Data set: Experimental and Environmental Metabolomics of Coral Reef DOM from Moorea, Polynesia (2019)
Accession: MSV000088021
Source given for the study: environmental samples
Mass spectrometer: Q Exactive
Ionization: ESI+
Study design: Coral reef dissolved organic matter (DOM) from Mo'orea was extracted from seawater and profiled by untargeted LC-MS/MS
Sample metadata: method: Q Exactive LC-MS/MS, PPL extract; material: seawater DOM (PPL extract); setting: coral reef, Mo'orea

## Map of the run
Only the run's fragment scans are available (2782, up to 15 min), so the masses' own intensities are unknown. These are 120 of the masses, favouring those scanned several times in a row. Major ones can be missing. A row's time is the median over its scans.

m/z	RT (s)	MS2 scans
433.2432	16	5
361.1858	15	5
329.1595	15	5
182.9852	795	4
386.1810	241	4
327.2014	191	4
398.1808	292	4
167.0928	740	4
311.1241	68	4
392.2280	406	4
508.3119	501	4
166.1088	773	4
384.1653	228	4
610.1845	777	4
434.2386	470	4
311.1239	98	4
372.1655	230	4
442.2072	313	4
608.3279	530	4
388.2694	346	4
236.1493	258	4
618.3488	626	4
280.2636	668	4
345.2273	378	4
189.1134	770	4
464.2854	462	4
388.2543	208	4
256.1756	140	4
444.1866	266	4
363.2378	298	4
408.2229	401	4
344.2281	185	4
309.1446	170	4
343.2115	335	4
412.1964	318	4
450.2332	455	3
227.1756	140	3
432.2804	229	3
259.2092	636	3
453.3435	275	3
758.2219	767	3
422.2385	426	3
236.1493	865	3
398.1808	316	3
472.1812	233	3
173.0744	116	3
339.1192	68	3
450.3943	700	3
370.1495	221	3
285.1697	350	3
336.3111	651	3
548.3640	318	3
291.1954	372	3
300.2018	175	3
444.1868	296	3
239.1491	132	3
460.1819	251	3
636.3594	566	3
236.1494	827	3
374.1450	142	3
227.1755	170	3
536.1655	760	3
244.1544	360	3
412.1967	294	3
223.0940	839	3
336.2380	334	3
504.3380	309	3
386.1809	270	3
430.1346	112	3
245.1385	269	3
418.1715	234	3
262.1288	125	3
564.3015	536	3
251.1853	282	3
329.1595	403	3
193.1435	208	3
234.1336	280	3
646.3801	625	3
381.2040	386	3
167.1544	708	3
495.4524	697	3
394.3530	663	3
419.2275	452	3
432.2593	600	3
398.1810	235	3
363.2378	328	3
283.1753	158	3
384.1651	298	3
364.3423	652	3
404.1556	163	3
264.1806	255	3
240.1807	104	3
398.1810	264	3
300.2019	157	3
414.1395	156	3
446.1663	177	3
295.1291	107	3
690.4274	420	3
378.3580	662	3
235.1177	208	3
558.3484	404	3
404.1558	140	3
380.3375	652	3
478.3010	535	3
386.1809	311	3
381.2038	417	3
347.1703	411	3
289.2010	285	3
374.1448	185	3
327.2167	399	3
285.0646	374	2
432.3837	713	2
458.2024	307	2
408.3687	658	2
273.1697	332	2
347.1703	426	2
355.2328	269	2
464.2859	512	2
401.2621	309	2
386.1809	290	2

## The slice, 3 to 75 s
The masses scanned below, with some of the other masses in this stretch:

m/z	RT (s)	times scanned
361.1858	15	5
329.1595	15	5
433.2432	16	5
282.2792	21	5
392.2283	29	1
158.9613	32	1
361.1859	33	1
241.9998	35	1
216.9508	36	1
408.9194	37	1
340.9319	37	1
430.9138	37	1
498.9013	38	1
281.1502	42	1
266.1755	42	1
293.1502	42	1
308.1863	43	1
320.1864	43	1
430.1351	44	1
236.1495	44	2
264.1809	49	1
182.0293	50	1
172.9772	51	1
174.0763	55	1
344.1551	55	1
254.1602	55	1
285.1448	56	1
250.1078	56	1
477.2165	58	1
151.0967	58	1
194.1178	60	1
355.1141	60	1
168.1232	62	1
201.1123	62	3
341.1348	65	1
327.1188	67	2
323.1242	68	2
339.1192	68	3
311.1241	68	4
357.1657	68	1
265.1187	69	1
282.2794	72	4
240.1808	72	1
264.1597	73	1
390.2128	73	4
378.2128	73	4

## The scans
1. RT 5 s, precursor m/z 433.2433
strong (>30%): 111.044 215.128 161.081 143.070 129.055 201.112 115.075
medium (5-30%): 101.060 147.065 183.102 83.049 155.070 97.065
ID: C21H37O9+; most likely C21H36O9 as [M+H]+. No structure assigned.
Peak formulas, by exact mass: 215.128 = C11H19O4+; 201.112 = C10H17O4+; 183.102 = C10H15O3+; 161.081 = C7H13O4+; 155.070 = C8H11O3+; 147.065 = C6H11O4+; 143.070 = C7H11O3+; 115.075 = C6H11O2+; 111.044 = C6H7O2+; 101.060 = C5H9O2+; 97.065 = C6H9O+; 83.049 = C5H7O+

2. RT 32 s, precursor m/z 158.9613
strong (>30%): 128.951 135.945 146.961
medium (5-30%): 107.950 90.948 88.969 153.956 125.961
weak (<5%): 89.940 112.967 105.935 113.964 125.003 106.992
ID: Reads as salt cluster ion.

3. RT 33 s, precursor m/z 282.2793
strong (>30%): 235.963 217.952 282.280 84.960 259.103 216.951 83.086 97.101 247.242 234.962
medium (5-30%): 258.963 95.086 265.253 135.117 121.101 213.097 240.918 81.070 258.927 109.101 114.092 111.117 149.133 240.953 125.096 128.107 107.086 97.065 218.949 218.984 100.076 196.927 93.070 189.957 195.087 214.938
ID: Ion formula probably C18H36NO+. Much of the strong signal is not assigned to this ion.

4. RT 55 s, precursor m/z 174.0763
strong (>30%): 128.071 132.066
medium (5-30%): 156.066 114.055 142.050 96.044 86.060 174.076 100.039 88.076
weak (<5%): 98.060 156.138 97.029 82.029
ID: C7H12NO4+; most likely C7H11NO4 as [M+H]+. No structure assigned. Class: Carboxylic acids and derivatives.
Peak formulas, by exact mass: 174.076 = C7H12NO4+ precursor; 156.066 = C7H10NO3+ loss of H2O; 142.050 = C6H8NO3+ loss of CH4O; 132.066 = C5H10NO3+ loss of C2H2O; 128.071 = C6H10NO2+ loss of CH2O2; 114.055 = C5H8NO2+ loss of C2H4O2; 100.039 = C4H6NO2+ loss of C3H6O2; 98.060 = C5H8NO+ loss of C2H4O3; 96.044 = C5H6NO+ loss of C2H6O3; 88.076 = C4H10NO+ loss of C3H2O3; 86.060 = C4H8NO+ loss of C3H4O3

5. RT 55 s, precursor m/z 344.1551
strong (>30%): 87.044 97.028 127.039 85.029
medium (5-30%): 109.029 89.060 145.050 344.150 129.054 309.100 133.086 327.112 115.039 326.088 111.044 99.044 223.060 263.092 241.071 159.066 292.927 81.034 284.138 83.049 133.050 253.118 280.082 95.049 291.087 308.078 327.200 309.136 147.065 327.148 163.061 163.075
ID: C12H26NO10+; most likely C12H22O10 as [M+NH4]+. No structure assigned. Class: Organooxygen compounds.
Peak formulas, by exact mass: 241.071 = C11H13O6+; 163.075 = C10H11O2+; 163.061 = C6H11O5+ loss of C6H15NO5; 159.066 = C7H11O4+; 147.065 = C6H11O4+ loss of C6H15NO6; 145.050 = C6H9O4+; 133.086 = C6H13O3+; 133.050 = C5H9O4+; 127.039 = C6H7O3+; 115.039 = C5H7O3+; 111.044 = C6H7O2+; 109.029 = C6H5O2+; 99.044 = C5H7O2+; 97.028 = C5H5O2+; 95.049 = C6H7O+; 89.060 = C4H9O2+; 87.044 = C4H7O2+; 85.029 = C4H5O2+; 83.049 = C5H7O+; 81.034 = C5H5O+

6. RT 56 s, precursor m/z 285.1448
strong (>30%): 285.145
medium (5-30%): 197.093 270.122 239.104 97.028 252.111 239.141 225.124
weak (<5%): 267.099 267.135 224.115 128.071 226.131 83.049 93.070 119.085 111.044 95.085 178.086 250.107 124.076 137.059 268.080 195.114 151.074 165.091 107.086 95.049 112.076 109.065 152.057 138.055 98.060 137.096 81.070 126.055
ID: C13H21N2O5+; most likely C13H20N2O5 as [M+H]+. No structure assigned. Class: Carboxylic acids and derivatives.
Candidates for C13H20N2O5 [M+H]+, with the chance of each: Palythene, CC=CNC1=C(OC)C(=NCC(=O)O)CC(O)(CO)C1, p=0.30; none of these, p=0.70
Peak formulas, by exact mass: 285.145 = C13H21N2O5+ precursor; 270.122 = C12H18N2O5+•; 267.135 = C13H19N2O4+ loss of H2O; 252.111 = C12H16N2O4+•; 250.107 = C13H16NO4+ loss of H2O + NH3; 226.131 = C11H18N2O3+•; 225.124 = C11H17N2O3+ loss of C2H4O2; 197.093 = C9H13N2O3+ loss of C4H8O2; 195.114 = C10H15N2O2+ loss of C3H6O3; 178.086 = C10H12NO2+ loss of C3H9NO3; 165.091 = C10H13O2+ loss of C3H8N2O3; 138.055 = C7H8NO2+ loss of C6H13NO3; 137.096 = C9H13O+ loss of C4H8N2O4; 137.059 = C8H9O2+ loss of C5H12N2O3; 128.071 = C6H10NO2+ loss of C7H11NO3; 126.055 = C6H8NO2+ loss of C7H13NO3; 124.076 = C7H10NO+ loss of C6H11NO4; 119.085 = C9H11+ loss of C4H10N2O5; 112.076 = C6H10NO+ loss of C7H11NO4; 111.044 = C6H7O2+ loss of C7H14N2O3; 109.065 = C7H9O+ loss of C6H12N2O4; 107.086 = C8H11+ loss of C5H10N2O5; 98.060 = C5H8NO+ loss of C8H13NO4; 97.028 = C5H5O2+ loss of C8H16N2O3; 95.085 = C7H11+ loss of C6H10N2O5; 95.049 = C6H7O+ loss of C7H14N2O4; 93.070 = C7H9+ loss of C6H12N2O5; 83.049 = C5H7O+; 81.070 = C6H9+

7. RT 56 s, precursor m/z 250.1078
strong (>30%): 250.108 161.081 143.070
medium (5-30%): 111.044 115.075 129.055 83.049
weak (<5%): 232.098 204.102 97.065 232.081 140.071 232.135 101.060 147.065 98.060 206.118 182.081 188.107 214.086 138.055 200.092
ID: The ion is C13H16NO4+.
Peak formulas, by exact mass: 250.108 = C13H16NO4+ precursor; 232.098 = C13H14NO3+ loss of H2O; 206.118 = C12H16NO2+ loss of CO2; 204.102 = C12H14NO2+ loss of CH2O2; 161.081 = C7H13O4+ loss of C6H3N; 147.065 = C6H11O4+ loss of C7H5N; 143.070 = C7H11O3+ loss of C6H5NO; 140.071 = C7H10NO2+ loss of C6H6O2; 115.075 = C6H11O2+ loss of C7H5NO2; 111.044 = C6H7O2+ loss of C7H9NO2; 101.060 = C5H9O2+ loss of C8H7NO2; 98.060 = C5H8NO+ loss of C8H8O3; 97.065 = C6H9O+ loss of C7H7NO3; 83.049 = C5H7O+ loss of C8H9NO3

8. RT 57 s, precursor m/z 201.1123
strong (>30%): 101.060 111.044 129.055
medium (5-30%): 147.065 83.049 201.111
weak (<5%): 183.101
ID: The ion is C10H17O4+. Possibly formed in the source.
Peak formulas, by exact mass: 201.111 = C10H17O4+ precursor; 183.101 = C10H15O3+ loss of H2O; 147.065 = C6H11O4+ loss of C4H6; 111.044 = C6H7O2+ loss of C4H10O2; 101.060 = C5H9O2+ loss of C5H8O2; 83.049 = C5H7O+ loss of C5H10O3

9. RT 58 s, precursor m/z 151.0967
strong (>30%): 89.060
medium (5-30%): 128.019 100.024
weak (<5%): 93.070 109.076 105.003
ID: The ion is C6H15O4+. Class: Organooxygen compounds. Possibly formed in the source.
Peak formulas, by exact mass: 89.060 = C4H9O2+ loss of C2H6O2

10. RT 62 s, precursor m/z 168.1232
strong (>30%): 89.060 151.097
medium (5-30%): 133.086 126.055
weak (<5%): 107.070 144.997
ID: Likely Triethylene glycol, OCCOCCOCCO (C6H14O4, [M+NH4]+). Class: Organooxygen compounds.
Candidates for C6H14O4 [M+NH4]+, with the chance of each: Triethylene glycol, OCCOCCOCCO, p=0.81; none of these, p=0.19
Peak formulas, by exact mass: 151.097 = C6H15O4+ loss of NH3; 133.086 = C6H13O3+ loss of H2O + NH3; 107.070 = C4H11O3+ loss of C2H7NO; 89.060 = C4H9O2+

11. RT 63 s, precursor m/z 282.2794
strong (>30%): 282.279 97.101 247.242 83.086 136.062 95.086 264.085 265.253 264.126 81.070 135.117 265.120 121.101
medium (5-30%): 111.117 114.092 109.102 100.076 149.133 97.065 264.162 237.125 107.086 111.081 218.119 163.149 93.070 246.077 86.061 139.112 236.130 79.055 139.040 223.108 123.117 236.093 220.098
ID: The ion is C18H36NO+.
Peak formulas, by exact mass: 282.279 = C18H36NO+ precursor; 265.253 = C18H33O+ loss of NH3; 247.242 = C18H31+ loss of H2O + NH3; 149.133 = C11H17+; 139.112 = C9H15O+ loss of C9H21N; 135.117 = C10H15+; 123.117 = C9H15+ loss of C9H21NO; 121.101 = C9H13+; 114.092 = C6H12NO+ loss of C12H24; 111.117 = C8H15+ loss of C10H21NO; 111.081 = C7H11O+ loss of C11H25N; 109.102 = C8H13+ loss of C10H23NO; 107.086 = C8H11+; 100.076 = C5H10NO+ loss of C13H26; 97.101 = C7H13+ loss of C11H23NO; 97.065 = C6H9O+ loss of C12H27N; 95.086 = C7H11+ loss of C11H25NO; 93.070 = C7H9+; 86.061 = C4H8NO+ loss of C14H28; 83.086 = C6H11+ loss of C12H25NO; 81.070 = C6H9+; 79.055 = C6H7+

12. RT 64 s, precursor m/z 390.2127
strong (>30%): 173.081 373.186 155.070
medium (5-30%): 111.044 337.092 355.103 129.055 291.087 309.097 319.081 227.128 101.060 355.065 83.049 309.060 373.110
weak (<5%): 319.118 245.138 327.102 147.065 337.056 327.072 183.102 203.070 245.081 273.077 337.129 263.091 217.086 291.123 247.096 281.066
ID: C18H32NO8+; most likely C18H28O8 as [M+NH4]+. No structure assigned.
Peak formulas, by exact mass: 373.186 = C18H29O8+ loss of NH3; 245.138 = C12H21O5+ loss of C6H11NO3; 227.128 = C12H19O4+ loss of C6H13NO4; 173.081 = C8H13O4+; 155.070 = C8H11O3+; 147.065 = C6H11O4+; 111.044 = C6H7O2+; 101.060 = C5H9O2+; 83.049 = C5H7O+

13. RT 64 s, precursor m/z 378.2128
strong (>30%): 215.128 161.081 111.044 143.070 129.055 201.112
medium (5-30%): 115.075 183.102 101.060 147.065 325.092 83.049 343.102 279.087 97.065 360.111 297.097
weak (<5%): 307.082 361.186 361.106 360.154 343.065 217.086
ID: C17H32NO8+; most likely C17H28O8 as [M+NH4]+. No structure assigned. Class: Carboxylic acids and derivatives.
Candidates for C17H28O8 [M+NH4]+, with the chance of each: COC(=O)CCCCC(=O)OCCCCOC(=O)CCCCC(=O)O (in silico), p=0.07; O=C(O)CCCCCC(=O)OCCCCOC(=O)CCCCC(=O)O (in silico), p=0.04; none of these, p=0.89
Peak formulas, by exact mass: 361.186 = C17H29O8+ loss of NH3; 215.128 = C11H19O4+ loss of C6H13NO4; 201.112 = C10H17O4+ loss of C7H15NO4; 183.102 = C10H15O3+ loss of C7H17NO5; 161.081 = C7H13O4+; 147.065 = C6H11O4+; 143.070 = C7H11O3+; 115.075 = C6H11O2+; 111.044 = C6H7O2+; 101.060 = C5H9O2+; 97.065 = C6H9O+; 83.049 = C5H7O+

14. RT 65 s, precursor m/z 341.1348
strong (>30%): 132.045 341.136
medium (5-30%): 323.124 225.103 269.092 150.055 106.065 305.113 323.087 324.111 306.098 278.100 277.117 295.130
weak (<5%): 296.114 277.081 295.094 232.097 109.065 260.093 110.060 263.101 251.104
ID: The ion is C15H21N2O7+.
Peak formulas, by exact mass: 341.136 = C15H21N2O7+ precursor; 323.124 = C15H19N2O6+ loss of H2O; 305.113 = C15H17N2O5+ loss of 2 H2O; 295.130 = C14H19N2O5+ loss of CH2O2; 269.092 = C15H13N2O3+; 225.103 = C14H13N2O+; 150.055 = C8H8NO2+ loss of C7H13NO5; 132.045 = C8H6NO+; 106.065 = C7H8N+

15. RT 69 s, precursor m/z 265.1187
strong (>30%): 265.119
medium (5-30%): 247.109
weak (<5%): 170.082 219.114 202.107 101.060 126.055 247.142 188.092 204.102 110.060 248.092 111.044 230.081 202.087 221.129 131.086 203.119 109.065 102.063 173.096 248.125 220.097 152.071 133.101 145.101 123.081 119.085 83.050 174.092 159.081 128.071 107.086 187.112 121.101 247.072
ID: The ion is C13H17N2O4+.
Peak formulas, by exact mass: 265.119 = C13H17N2O4+ precursor; 248.092 = C13H14NO4+ loss of NH3; 247.109 = C13H15N2O3+ loss of H2O; 230.081 = C13H12NO3+ loss of H2O + NH3; 221.129 = C12H17N2O2+ loss of CO2; 220.097 = C12H14NO3+ loss of CH3NO; 219.114 = C12H15N2O2+ loss of CH2O2; 204.102 = C12H14NO2+ loss of CH3NO2; 203.119 = C12H15N2O+ loss of CH2O3; 202.087 = C12H12NO2+ loss of CH5NO2; 188.092 = C8H14NO4+ loss of C5H3N; 174.092 = C11H12NO+ loss of C2H5NO3; 173.096 = C12H13O+ loss of CH4N2O3; 170.082 = C8H12NO3+ loss of C5H5NO; 159.081 = C11H11O+ loss of C2H6N2O3; 152.071 = C8H10NO2+ loss of C5H7NO2; 145.101 = C11H13+ loss of C2H4N2O4; 133.101 = C10H13+ loss of C3H4N2O4; 131.086 = C10H11+ loss of C3H6N2O4; 128.071 = C6H10NO2+ loss of C7H7NO2; 126.055 = C6H8NO2+ loss of C7H9NO2; 123.081 = C8H11O+ loss of C5H6N2O3; 121.101 = C9H13+ loss of C4H4N2O4; 119.085 = C9H11+ loss of C4H6N2O4; 111.044 = C6H7O2+ loss of C7H10N2O2; 110.060 = C6H8NO+ loss of C7H9NO3; 109.065 = C7H9O+ loss of C6H8N2O3; 107.086 = C8H11+ loss of C5H6N2O4; 101.060 = C5H9O2+ loss of C8H8N2O2; 83.050 = C5H7O+ loss of C8H10N2O3

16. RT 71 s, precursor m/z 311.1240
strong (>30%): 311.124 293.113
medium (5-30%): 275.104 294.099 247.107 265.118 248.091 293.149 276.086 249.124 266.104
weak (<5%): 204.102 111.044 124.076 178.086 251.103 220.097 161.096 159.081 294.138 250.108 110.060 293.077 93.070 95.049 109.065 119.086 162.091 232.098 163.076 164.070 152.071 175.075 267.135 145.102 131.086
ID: The ion is C14H19N2O6+.
Peak formulas, by exact mass: 311.124 = C14H19N2O6+ precursor; 293.113 = C14H17N2O5+ loss of H2O; 276.086 = C14H14NO5+ loss of H2O + NH3; 275.104 = C14H15N2O4+ loss of 2 H2O; 267.135 = C13H19N2O4+ loss of CO2; 265.118 = C13H17N2O4+ loss of CH2O2; 251.103 = C12H15N2O4+ loss of C2H4O2; 250.108 = C13H16NO4+ loss of CH3NO2; 249.124 = C13H17N2O3+ loss of CH2O3; 248.091 = C13H14NO4+ loss of CH5NO2; 247.107 = C13H15N2O3+ loss of CH2O2 + H2O; 232.098 = C13H14NO3+ loss of CH5NO3; 220.097 = C12H14NO3+ loss of C2H5NO3; 204.102 = C12H14NO2+ loss of C2H5NO4; 178.086 = C10H12NO2+ loss of C4H7NO4; 175.075 = C11H11O2+ loss of C3H8N2O4; 164.070 = C9H10NO2+ loss of C5H9NO4; 163.076 = C10H11O2+ loss of C4H8N2O4; 162.091 = C10H12NO+ loss of C4H7NO5; 161.096 = C11H13O+ loss of C3H6N2O5; 159.081 = C11H11O+ loss of C3H8N2O5; 152.071 = C8H10NO2+ loss of C6H9NO4; 145.102 = C11H13+ loss of C3H6N2O6; 131.086 = C10H11+ loss of C4H8N2O6; 124.076 = C7H10NO+ loss of C7H9NO5; 119.086 = C9H11+ loss of C5H8N2O6; 111.044 = C6H7O2+; 110.060 = C6H8NO+; 109.065 = C7H9O+; 95.049 = C6H7O+; 93.070 = C7H9+

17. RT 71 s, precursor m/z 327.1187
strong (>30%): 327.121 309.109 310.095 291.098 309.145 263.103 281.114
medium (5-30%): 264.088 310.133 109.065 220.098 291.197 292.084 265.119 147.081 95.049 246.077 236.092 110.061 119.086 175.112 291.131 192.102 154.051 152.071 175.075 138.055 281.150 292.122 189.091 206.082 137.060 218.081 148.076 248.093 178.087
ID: The ion is C14H19N2O7+.
Peak formulas, by exact mass: 327.121 = C14H19N2O7+ precursor; 309.109 = C14H17N2O6+ loss of H2O; 291.098 = C14H15N2O5+ loss of 2 H2O; 281.114 = C13H17N2O5+ loss of CH2O2; 265.119 = C13H17N2O4+ loss of CH2O3; 263.103 = C13H15N2O4+ loss of CH2O2 + H2O; 236.092 = C12H14NO4+ loss of C2H5NO3; 220.098 = C12H14NO3+ loss of C2H5NO4; 218.081 = C12H12NO3+ loss of C2H7NO4; 206.082 = C11H12NO3+ loss of C3H7NO4; 192.102 = C11H14NO2+ loss of C3H5NO5; 189.091 = C12H13O2+ loss of C2H6N2O5; 178.087 = C10H12NO2+ loss of C4H7NO5; 175.112 = C12H15O+ loss of C2H4N2O6; 175.075 = C11H11O2+ loss of C3H8N2O5; 154.051 = C7H8NO3+ loss of C7H11NO4; 152.071 = C8H10NO2+ loss of C6H9NO5; 148.076 = C9H10NO+ loss of C5H9NO6; 147.081 = C10H11O+ loss of C4H8N2O6; 138.055 = C7H8NO2+ loss of C7H11NO5; 137.060 = C8H9O2+ loss of C6H10N2O5; 119.086 = C9H11+; 110.061 = C6H8NO+; 109.065 = C7H9O+; 95.049 = C6H7O+

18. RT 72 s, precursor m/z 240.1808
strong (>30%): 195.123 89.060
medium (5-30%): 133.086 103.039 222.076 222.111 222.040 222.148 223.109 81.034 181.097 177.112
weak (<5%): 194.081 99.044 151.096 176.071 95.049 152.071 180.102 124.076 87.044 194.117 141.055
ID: C10H26NO5+; most likely C10H22O5 as [M+NH4]+. No structure assigned. Class: Organooxygen compounds.
Candidates for C10H22O5 [M+NH4]+, with the chance of each: 3,6,9,12-Tetraoxatetradecan-1-ol, CCOCCOCCOCCOCCO, p=0.43; none of these, p=0.57
Peak formulas, by exact mass: 195.123 = C8H19O5+ loss of C2H7N; 177.112 = C8H17O4+; 151.096 = C6H15O4+ loss of C4H11NO; 103.039 = C4H7O3+; 99.044 = C5H7O2+; 89.060 = C4H9O2+; 81.034 = C5H5O+

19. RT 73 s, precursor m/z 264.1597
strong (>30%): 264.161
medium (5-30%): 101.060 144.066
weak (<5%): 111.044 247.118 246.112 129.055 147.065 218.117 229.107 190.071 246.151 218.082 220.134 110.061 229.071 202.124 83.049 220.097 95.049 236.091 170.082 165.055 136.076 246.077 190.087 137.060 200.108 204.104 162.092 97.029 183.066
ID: The ion is C15H22NO3+.
Peak formulas, by exact mass: 264.161 = C15H22NO3+ precursor; 220.134 = C13H18NO2+ loss of C2H4O; 220.097 = C12H14NO3+ loss of C3H8; 218.117 = C13H16NO2+ loss of C2H6O; 202.124 = C13H16NO+ loss of C2H6O2; 144.066 = C6H10NO3+ loss of C9H12; 111.044 = C6H7O2+ loss of C9H15NO; 110.061 = C6H8NO+ loss of C9H14O2; 101.060 = C5H9O2+ loss of C10H13NO; 95.049 = C6H7O+ loss of C9H15NO2; 83.049 = C5H7O+ loss of C10H15NO2

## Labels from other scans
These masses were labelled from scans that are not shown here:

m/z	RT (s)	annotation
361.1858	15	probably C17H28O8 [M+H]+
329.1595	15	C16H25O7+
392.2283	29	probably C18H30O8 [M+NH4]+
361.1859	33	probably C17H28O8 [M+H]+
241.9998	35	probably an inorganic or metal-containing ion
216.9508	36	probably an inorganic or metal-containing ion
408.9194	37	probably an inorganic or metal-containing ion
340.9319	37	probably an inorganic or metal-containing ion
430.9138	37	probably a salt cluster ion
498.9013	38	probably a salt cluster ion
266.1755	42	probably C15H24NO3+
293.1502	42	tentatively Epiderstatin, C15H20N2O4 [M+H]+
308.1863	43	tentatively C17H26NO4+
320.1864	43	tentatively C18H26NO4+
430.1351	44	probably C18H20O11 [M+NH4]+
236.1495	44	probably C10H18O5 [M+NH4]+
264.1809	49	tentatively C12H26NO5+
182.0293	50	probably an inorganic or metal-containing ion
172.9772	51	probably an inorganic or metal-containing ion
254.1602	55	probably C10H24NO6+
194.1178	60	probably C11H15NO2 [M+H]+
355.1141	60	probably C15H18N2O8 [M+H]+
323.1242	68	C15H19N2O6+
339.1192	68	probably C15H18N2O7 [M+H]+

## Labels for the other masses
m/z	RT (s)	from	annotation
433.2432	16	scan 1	probably C21H36O9 [M+H]+
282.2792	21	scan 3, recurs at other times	tentatively C18H36NO+ (the spectrum may be mixed) (perhaps background, or a peak's tail)
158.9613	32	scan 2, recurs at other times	probably a salt cluster ion (perhaps background, or a peak's tail)
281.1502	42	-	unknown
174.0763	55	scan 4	probably C7H11NO4 [M+H]+
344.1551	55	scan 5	probably C12H22O10 [M+NH4]+
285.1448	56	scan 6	probably C13H20N2O5 [M+H]+
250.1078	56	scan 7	C13H16NO4+
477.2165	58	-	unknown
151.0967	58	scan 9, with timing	probably [M+H]+ of the molecule that gives 168.1232 (likely Triethylene glycol), usually a lab contaminant
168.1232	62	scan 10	likely Triethylene glycol, C6H14O4 [M+NH4]+, usually a lab contaminant
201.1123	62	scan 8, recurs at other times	C10H17O4+ (perhaps background, or a peak's tail)
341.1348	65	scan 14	C15H21N2O7+
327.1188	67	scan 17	C14H19N2O7+
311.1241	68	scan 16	C14H19N2O6+
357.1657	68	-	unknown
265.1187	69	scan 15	C13H17N2O4+
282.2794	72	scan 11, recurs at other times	C18H36NO+ (perhaps background, or a peak's tail)
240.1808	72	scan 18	probably C10H22O5 [M+NH4]+
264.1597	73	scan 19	C15H22NO3+
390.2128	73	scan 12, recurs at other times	probably C18H28O8 [M+NH4]+ (perhaps background, or a peak's tail)
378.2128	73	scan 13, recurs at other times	probably C17H28O8 [M+NH4]+ (perhaps background, or a peak's tail)

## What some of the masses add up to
- At 62 s, 2 masses probably come from one molecule, likely Triethylene glycol (C6H14O4), usually a lab contaminant: 168.1232 [M+NH4]+ and 151.0967 [M+H]+.